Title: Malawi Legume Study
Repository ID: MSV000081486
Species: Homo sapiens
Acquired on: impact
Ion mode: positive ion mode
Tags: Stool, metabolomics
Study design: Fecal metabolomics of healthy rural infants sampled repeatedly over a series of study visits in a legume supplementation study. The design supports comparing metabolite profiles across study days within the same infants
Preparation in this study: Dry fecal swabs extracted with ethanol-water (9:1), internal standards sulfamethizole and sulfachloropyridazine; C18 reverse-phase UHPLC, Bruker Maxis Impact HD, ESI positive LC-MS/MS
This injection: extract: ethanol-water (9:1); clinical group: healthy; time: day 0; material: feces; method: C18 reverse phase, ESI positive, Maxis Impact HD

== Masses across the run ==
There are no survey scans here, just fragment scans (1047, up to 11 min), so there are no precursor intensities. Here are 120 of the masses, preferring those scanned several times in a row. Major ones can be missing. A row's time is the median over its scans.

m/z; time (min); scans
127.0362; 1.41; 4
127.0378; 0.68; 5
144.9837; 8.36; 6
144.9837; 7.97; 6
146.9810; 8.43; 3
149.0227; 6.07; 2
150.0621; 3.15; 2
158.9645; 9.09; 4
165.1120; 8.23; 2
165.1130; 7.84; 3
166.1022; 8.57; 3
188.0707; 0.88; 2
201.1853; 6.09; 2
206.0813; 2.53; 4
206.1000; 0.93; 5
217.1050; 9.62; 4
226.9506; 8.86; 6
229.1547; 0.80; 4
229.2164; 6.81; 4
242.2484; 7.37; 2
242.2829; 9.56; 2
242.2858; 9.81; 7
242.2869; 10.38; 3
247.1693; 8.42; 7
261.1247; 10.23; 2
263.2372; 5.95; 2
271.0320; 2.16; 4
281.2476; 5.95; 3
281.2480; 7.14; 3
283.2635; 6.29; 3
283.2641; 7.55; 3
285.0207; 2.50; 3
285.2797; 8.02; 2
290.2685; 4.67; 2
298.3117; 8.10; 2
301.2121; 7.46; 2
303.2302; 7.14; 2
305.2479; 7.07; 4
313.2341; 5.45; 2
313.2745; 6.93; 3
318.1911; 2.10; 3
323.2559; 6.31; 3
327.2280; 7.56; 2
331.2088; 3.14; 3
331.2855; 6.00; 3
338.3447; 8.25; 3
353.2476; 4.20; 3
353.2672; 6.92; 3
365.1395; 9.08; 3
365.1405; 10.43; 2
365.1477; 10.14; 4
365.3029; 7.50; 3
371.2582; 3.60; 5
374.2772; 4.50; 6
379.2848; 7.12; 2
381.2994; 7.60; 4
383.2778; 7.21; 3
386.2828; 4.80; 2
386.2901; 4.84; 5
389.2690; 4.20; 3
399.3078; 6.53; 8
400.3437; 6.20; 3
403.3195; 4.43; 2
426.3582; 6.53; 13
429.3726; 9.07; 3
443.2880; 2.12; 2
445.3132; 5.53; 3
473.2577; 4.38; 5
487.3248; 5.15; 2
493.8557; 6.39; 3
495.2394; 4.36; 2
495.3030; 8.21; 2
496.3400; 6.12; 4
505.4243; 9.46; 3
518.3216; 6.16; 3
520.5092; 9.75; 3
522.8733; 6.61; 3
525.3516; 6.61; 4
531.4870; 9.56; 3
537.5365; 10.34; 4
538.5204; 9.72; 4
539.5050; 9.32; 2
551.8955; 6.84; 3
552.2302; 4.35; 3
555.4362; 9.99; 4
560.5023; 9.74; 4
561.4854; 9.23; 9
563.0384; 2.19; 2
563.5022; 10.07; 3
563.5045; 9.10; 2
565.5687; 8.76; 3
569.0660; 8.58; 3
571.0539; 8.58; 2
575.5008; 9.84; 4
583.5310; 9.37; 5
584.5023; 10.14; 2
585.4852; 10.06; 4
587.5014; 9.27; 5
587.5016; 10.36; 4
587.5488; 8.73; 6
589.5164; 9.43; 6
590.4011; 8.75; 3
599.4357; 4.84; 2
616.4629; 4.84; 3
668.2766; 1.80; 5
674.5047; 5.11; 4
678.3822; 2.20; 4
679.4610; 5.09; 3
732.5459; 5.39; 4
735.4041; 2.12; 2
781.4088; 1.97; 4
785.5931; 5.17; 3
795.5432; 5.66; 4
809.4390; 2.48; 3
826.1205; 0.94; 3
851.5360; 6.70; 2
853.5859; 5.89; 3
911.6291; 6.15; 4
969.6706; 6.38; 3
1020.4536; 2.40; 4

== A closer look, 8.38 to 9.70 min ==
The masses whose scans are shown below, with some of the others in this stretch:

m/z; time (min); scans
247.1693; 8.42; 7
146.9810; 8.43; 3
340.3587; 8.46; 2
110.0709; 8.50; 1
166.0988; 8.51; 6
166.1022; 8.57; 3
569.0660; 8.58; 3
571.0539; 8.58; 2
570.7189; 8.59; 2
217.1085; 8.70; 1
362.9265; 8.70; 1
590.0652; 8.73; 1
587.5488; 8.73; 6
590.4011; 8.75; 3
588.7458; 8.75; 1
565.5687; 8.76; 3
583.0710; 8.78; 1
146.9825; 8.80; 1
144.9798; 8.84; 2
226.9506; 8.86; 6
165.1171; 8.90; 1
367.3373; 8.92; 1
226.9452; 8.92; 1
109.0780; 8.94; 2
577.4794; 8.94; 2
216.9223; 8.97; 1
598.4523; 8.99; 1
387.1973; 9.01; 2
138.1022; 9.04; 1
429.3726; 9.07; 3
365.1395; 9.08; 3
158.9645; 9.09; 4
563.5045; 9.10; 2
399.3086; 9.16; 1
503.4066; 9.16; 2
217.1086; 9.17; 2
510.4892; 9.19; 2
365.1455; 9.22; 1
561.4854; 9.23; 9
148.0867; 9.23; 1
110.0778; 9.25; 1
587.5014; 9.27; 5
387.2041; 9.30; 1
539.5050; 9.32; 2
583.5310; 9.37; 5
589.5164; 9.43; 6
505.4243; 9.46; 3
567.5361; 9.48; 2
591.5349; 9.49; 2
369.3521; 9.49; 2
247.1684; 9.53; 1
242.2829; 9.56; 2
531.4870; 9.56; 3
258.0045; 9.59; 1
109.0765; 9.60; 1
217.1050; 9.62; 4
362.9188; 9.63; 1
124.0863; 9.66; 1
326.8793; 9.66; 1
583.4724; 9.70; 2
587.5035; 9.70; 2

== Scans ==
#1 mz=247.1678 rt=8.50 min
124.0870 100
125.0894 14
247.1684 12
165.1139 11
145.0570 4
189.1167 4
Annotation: Best ion formula, uncertain: C12H19N6+. This scan alone may not settle the call. Estimated probability 0.86.
Peak formulas, by exact mass:
- m/z 124.0870 C6H10N3+
- m/z 165.1139 C8H13N4+ loss of C4H6N2
- m/z 247.1684 C12H19N6+ precursor

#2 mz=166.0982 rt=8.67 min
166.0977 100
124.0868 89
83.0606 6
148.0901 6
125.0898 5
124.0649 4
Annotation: Ion C8H12N3O+, likely [M+H]+ of C8H11N3O; structure open. Estimated probability 0.97. Likely class: Organonitrogen compounds.
Peak formulas, by exact mass:
- m/z 83.0606 C4H7N2+ loss of C4H5NO
- m/z 124.0868 C6H10N3+ loss of C2H2O
- m/z 166.0977 C8H12N3O+ precursor
Candidates for C8H11N3O [M+H]+, with the chance of each:
- 5% N-(4,6-dimethylpyrimidin-2-yl)acetamide, CC(=O)Nc1nc(C)cc(C)n1
- 5% N-(2,5-dimethylpyrimidin-4-yl)acetamide, CC(=O)Nc1nc(C)ncc1C (in silico)
- 90% other

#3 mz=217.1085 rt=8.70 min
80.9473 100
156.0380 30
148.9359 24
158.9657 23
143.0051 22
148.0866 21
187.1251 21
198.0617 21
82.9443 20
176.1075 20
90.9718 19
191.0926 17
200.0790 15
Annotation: Likely inorganic or metal-containing ion. This scan alone may not settle the call. Estimated probability 0.75.

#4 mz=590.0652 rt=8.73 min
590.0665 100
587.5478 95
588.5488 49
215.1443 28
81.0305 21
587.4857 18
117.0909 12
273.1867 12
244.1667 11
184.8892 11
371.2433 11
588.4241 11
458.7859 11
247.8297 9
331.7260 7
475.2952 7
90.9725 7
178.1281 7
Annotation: Likely inorganic or metal-containing ion. This scan alone may not settle the call. Estimated probability 0.78.

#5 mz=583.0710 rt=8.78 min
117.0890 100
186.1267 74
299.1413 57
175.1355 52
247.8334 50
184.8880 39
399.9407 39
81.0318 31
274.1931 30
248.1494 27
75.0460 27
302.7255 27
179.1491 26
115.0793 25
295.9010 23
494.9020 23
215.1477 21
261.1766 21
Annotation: Likely inorganic or metal-containing ion. This scan alone may not settle the call. Estimated probability 0.73.

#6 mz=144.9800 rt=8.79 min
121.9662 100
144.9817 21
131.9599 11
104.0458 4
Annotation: Likely inorganic or metal-containing ion. Estimated probability 0.80.

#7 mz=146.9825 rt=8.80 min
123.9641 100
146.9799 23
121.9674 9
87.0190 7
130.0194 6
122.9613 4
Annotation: Likely inorganic or metal-containing ion. Estimated probability 0.80.

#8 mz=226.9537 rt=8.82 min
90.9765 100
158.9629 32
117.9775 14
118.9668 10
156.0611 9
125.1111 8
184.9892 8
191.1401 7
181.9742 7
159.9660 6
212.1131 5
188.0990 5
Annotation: Likely salt cluster ion. Estimated probability 0.80.

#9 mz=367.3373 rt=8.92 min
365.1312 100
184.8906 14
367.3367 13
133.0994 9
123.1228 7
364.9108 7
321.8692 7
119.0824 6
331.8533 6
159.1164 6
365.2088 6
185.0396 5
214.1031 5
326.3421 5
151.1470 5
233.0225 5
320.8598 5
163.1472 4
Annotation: Best ion formula, uncertain: C27H43+. This scan alone may not settle the call. Some main peaks are unassigned, so the spectrum may be mixed.

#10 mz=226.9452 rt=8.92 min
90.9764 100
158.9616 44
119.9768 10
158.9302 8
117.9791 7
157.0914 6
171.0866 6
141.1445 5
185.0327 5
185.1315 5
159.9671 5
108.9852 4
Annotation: Formula candidates: C5H5KN2O2PS+ 0.11. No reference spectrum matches.

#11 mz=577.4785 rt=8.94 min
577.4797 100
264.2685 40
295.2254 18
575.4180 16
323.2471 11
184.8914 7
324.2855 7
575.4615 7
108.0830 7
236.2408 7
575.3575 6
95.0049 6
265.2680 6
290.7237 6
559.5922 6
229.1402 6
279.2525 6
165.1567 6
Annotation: Best ion formula, uncertain: C36H65O5+. This scan alone may not settle the call.

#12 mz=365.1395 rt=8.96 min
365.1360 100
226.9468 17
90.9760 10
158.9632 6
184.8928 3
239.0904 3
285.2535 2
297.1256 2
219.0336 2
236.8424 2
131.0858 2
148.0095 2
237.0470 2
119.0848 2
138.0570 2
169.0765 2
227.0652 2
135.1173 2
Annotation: By mass alone: 135.1173 C10H15+, 131.0858 C10H11+. Formula: undetermined. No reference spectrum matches.

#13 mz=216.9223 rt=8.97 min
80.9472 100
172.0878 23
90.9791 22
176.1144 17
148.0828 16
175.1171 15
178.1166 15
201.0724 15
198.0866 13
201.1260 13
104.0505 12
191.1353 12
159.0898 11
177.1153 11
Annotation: Reads as salt cluster ion (C2O2ClF3Na3+). This scan alone may not settle the call. Estimated probability 0.95.

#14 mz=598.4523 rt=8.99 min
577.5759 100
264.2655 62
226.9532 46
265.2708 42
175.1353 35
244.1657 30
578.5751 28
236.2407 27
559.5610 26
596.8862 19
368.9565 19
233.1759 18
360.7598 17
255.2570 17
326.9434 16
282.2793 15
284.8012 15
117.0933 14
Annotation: Best ion formula, uncertain: C30H64NO10+. The call may need more than this one scan. Some main peaks are unassigned, so the spectrum may be mixed.

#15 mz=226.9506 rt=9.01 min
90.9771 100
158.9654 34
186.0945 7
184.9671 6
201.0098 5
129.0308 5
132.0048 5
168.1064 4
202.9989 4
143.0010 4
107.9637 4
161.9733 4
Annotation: Likely salt cluster ion. This scan alone may not settle the call. Estimated probability 0.95.

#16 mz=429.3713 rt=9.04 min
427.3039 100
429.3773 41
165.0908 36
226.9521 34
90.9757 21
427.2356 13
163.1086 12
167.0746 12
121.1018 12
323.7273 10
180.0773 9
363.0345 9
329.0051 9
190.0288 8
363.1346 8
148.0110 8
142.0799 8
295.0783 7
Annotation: Composition C29H49O2+; not identified further. This scan alone may not settle the call. Some main peaks are unassigned, so the spectrum may be mixed.

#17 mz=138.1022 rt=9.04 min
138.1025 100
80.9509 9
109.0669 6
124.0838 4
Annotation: Best ion formula, uncertain: C7H12N3+.

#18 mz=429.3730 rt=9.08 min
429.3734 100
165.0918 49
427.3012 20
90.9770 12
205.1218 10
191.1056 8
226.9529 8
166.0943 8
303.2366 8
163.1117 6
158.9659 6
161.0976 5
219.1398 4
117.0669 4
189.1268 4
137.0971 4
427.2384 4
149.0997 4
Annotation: Composition C29H49O2+; not identified further. Estimated probability 0.98.
Peak formulas, by exact mass:
- m/z 137.0971 C9H13O+
- m/z 163.1117 C11H15O+
- m/z 165.0918 C10H13O2+
- m/z 189.1268 C13H17O+
- m/z 191.1056 C12H15O2+
- m/z 205.1218 C13H17O2+
- m/z 219.1398 C14H19O2+
- m/z 429.3734 C29H49O2+ precursor

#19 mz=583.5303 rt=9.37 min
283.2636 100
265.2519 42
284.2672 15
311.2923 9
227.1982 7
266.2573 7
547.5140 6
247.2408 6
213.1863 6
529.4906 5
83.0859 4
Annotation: Ion C36H71O5+, likely [M+H]+ of C36H70O5; structure open. Estimated probability 0.95. Likely class: Fatty Acyls.
Peak formulas, by exact mass:
- m/z 83.0859 C6H11+
- m/z 213.1863 C13H25O2+
- m/z 247.2408 C18H31+
- m/z 265.2519 C18H33O+
- m/z 283.2636 C18H35O2+
- m/z 311.2923 C20H39O2+
Candidates for C36H70O5 [M+H]+, with the chance of each:
- 13% 12-(12-hydroxyoctadecanoyloxy)octadecanoic acid, CCCCCCC(O)CCCCCCCCCCC(=O)OC(CCCCCC)CCCCCCCCCCC(=O)O
- 6% 12-(7-hydroxyoctadecanoyloxy)octadecanoic acid, CCCCCCCCCCCC(O)CCCCCC(=O)OC(CCCCCC)CCCCCCCCCCC(=O)O
- 81% other

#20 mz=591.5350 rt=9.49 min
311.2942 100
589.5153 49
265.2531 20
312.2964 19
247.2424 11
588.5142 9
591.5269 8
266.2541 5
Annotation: Composition C38H71O4+; not identified further. Estimated probability 0.98. Likely class: Fatty Acyls.
Peak formulas, by exact mass:
- m/z 247.2424 C18H31+
- m/z 265.2531 C18H33O+
- m/z 311.2942 C20H39O2+

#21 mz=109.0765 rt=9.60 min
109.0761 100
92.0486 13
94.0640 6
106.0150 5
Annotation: Ion C6H9N2+, likely [M+H]+ of C6H8N2; structure open. Estimated probability 0.91.
Peak formulas, by exact mass:
- m/z 92.0486 C6H6N+ loss of NH3
- m/z 109.0761 C6H9N2+ precursor
Candidates for C6H8N2 [M+H]+, with the chance of each:
- 20% O-Phenylenediamine, Nc1ccccc1N
- 5% p-Phenylenediamine, Nc1ccc(N)cc1
- 5% 1,3-Benzenediamine, Nc1cccc(N)c1
- 3% picolamine, NCc1cccnc1
- 67% other

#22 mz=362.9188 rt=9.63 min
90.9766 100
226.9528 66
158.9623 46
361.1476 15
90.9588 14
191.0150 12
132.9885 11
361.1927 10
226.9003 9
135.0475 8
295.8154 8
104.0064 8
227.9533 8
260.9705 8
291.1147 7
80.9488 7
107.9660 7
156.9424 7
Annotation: Likely inorganic or metal-containing ion. This scan alone may not settle the call. Estimated probability 0.69.

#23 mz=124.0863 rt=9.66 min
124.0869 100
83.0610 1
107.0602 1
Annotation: Composition C6H10N3+; not identified further. Estimated probability 0.94. Likely class: Diazines. This scan alone may not settle the call.
Peak formulas, by exact mass:
- m/z 83.0610 C4H7N2+ loss of C2H3N
- m/z 107.0602 C6H7N2+ loss of NH3
- m/z 124.0869 C6H10N3+ precursor

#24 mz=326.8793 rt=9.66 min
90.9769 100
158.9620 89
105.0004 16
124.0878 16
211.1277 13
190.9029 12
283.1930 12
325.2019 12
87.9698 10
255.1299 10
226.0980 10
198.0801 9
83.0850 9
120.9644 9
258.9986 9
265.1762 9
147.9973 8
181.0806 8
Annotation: Reads as salt cluster ion (C2H6O6Cl2Na4K+). This scan alone may not settle the call. Estimated probability 0.91.

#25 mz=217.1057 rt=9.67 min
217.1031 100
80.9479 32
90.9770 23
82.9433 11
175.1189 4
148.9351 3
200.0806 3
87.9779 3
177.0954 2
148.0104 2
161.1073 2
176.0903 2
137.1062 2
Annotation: Likely inorganic or metal-containing ion. Estimated probability 0.80.

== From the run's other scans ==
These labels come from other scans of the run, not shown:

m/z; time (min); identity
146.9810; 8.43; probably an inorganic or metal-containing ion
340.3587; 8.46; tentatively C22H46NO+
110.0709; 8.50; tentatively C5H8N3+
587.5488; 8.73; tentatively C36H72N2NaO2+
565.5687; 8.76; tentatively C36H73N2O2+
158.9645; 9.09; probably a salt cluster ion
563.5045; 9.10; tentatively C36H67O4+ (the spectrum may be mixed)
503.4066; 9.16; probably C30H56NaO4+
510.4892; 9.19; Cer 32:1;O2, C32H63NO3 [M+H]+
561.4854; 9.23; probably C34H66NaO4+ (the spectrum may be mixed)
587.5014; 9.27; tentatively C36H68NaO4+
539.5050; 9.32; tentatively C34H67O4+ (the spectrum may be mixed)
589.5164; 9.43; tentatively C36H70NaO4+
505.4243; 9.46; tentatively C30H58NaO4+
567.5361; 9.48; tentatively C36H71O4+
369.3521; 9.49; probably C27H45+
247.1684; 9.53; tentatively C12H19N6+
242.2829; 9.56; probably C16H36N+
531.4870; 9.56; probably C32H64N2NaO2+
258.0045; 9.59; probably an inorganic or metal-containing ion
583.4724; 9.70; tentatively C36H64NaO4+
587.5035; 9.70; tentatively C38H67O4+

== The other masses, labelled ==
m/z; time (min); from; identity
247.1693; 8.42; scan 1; tentatively C12H19N6+
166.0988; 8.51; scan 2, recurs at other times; probably C8H11N3O [M+H]+ (perhaps background, or a peak's tail)
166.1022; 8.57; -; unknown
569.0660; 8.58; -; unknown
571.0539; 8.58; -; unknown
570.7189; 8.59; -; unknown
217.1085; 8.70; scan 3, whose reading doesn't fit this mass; unknown
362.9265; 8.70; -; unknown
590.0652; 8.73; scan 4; probably an inorganic or metal-containing ion
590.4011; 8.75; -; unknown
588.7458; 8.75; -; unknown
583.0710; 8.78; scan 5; probably an inorganic or metal-containing ion
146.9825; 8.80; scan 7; probably an inorganic or metal-containing ion
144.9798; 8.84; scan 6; probably an inorganic or metal-containing ion
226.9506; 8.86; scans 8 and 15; probably a salt cluster ion
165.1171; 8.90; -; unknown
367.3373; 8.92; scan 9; tentatively C27H43+ (the spectrum may be mixed)
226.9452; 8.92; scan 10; unknown
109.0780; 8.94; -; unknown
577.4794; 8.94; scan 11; tentatively C36H65O5+
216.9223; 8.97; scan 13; probably a salt cluster ion
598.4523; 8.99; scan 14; tentatively C30H64NO10+ (the spectrum may be mixed)
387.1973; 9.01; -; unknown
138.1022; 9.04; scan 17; tentatively C7H12N3+
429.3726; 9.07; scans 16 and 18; probably C29H49O2+ (the spectrum may be mixed)
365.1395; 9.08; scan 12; unknown
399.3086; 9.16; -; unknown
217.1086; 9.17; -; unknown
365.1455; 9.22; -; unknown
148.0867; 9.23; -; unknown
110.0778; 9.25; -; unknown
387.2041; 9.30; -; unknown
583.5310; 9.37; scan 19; probably C36H70O5 [M+H]+
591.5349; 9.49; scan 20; C38H71O4+
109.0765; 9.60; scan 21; probably C6H8N2 [M+H]+
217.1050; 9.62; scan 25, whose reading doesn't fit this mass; unknown
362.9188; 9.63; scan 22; probably an inorganic or metal-containing ion
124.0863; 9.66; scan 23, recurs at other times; probably C6H10N3+ (perhaps background, or a peak's tail)
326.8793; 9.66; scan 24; probably a salt cluster ion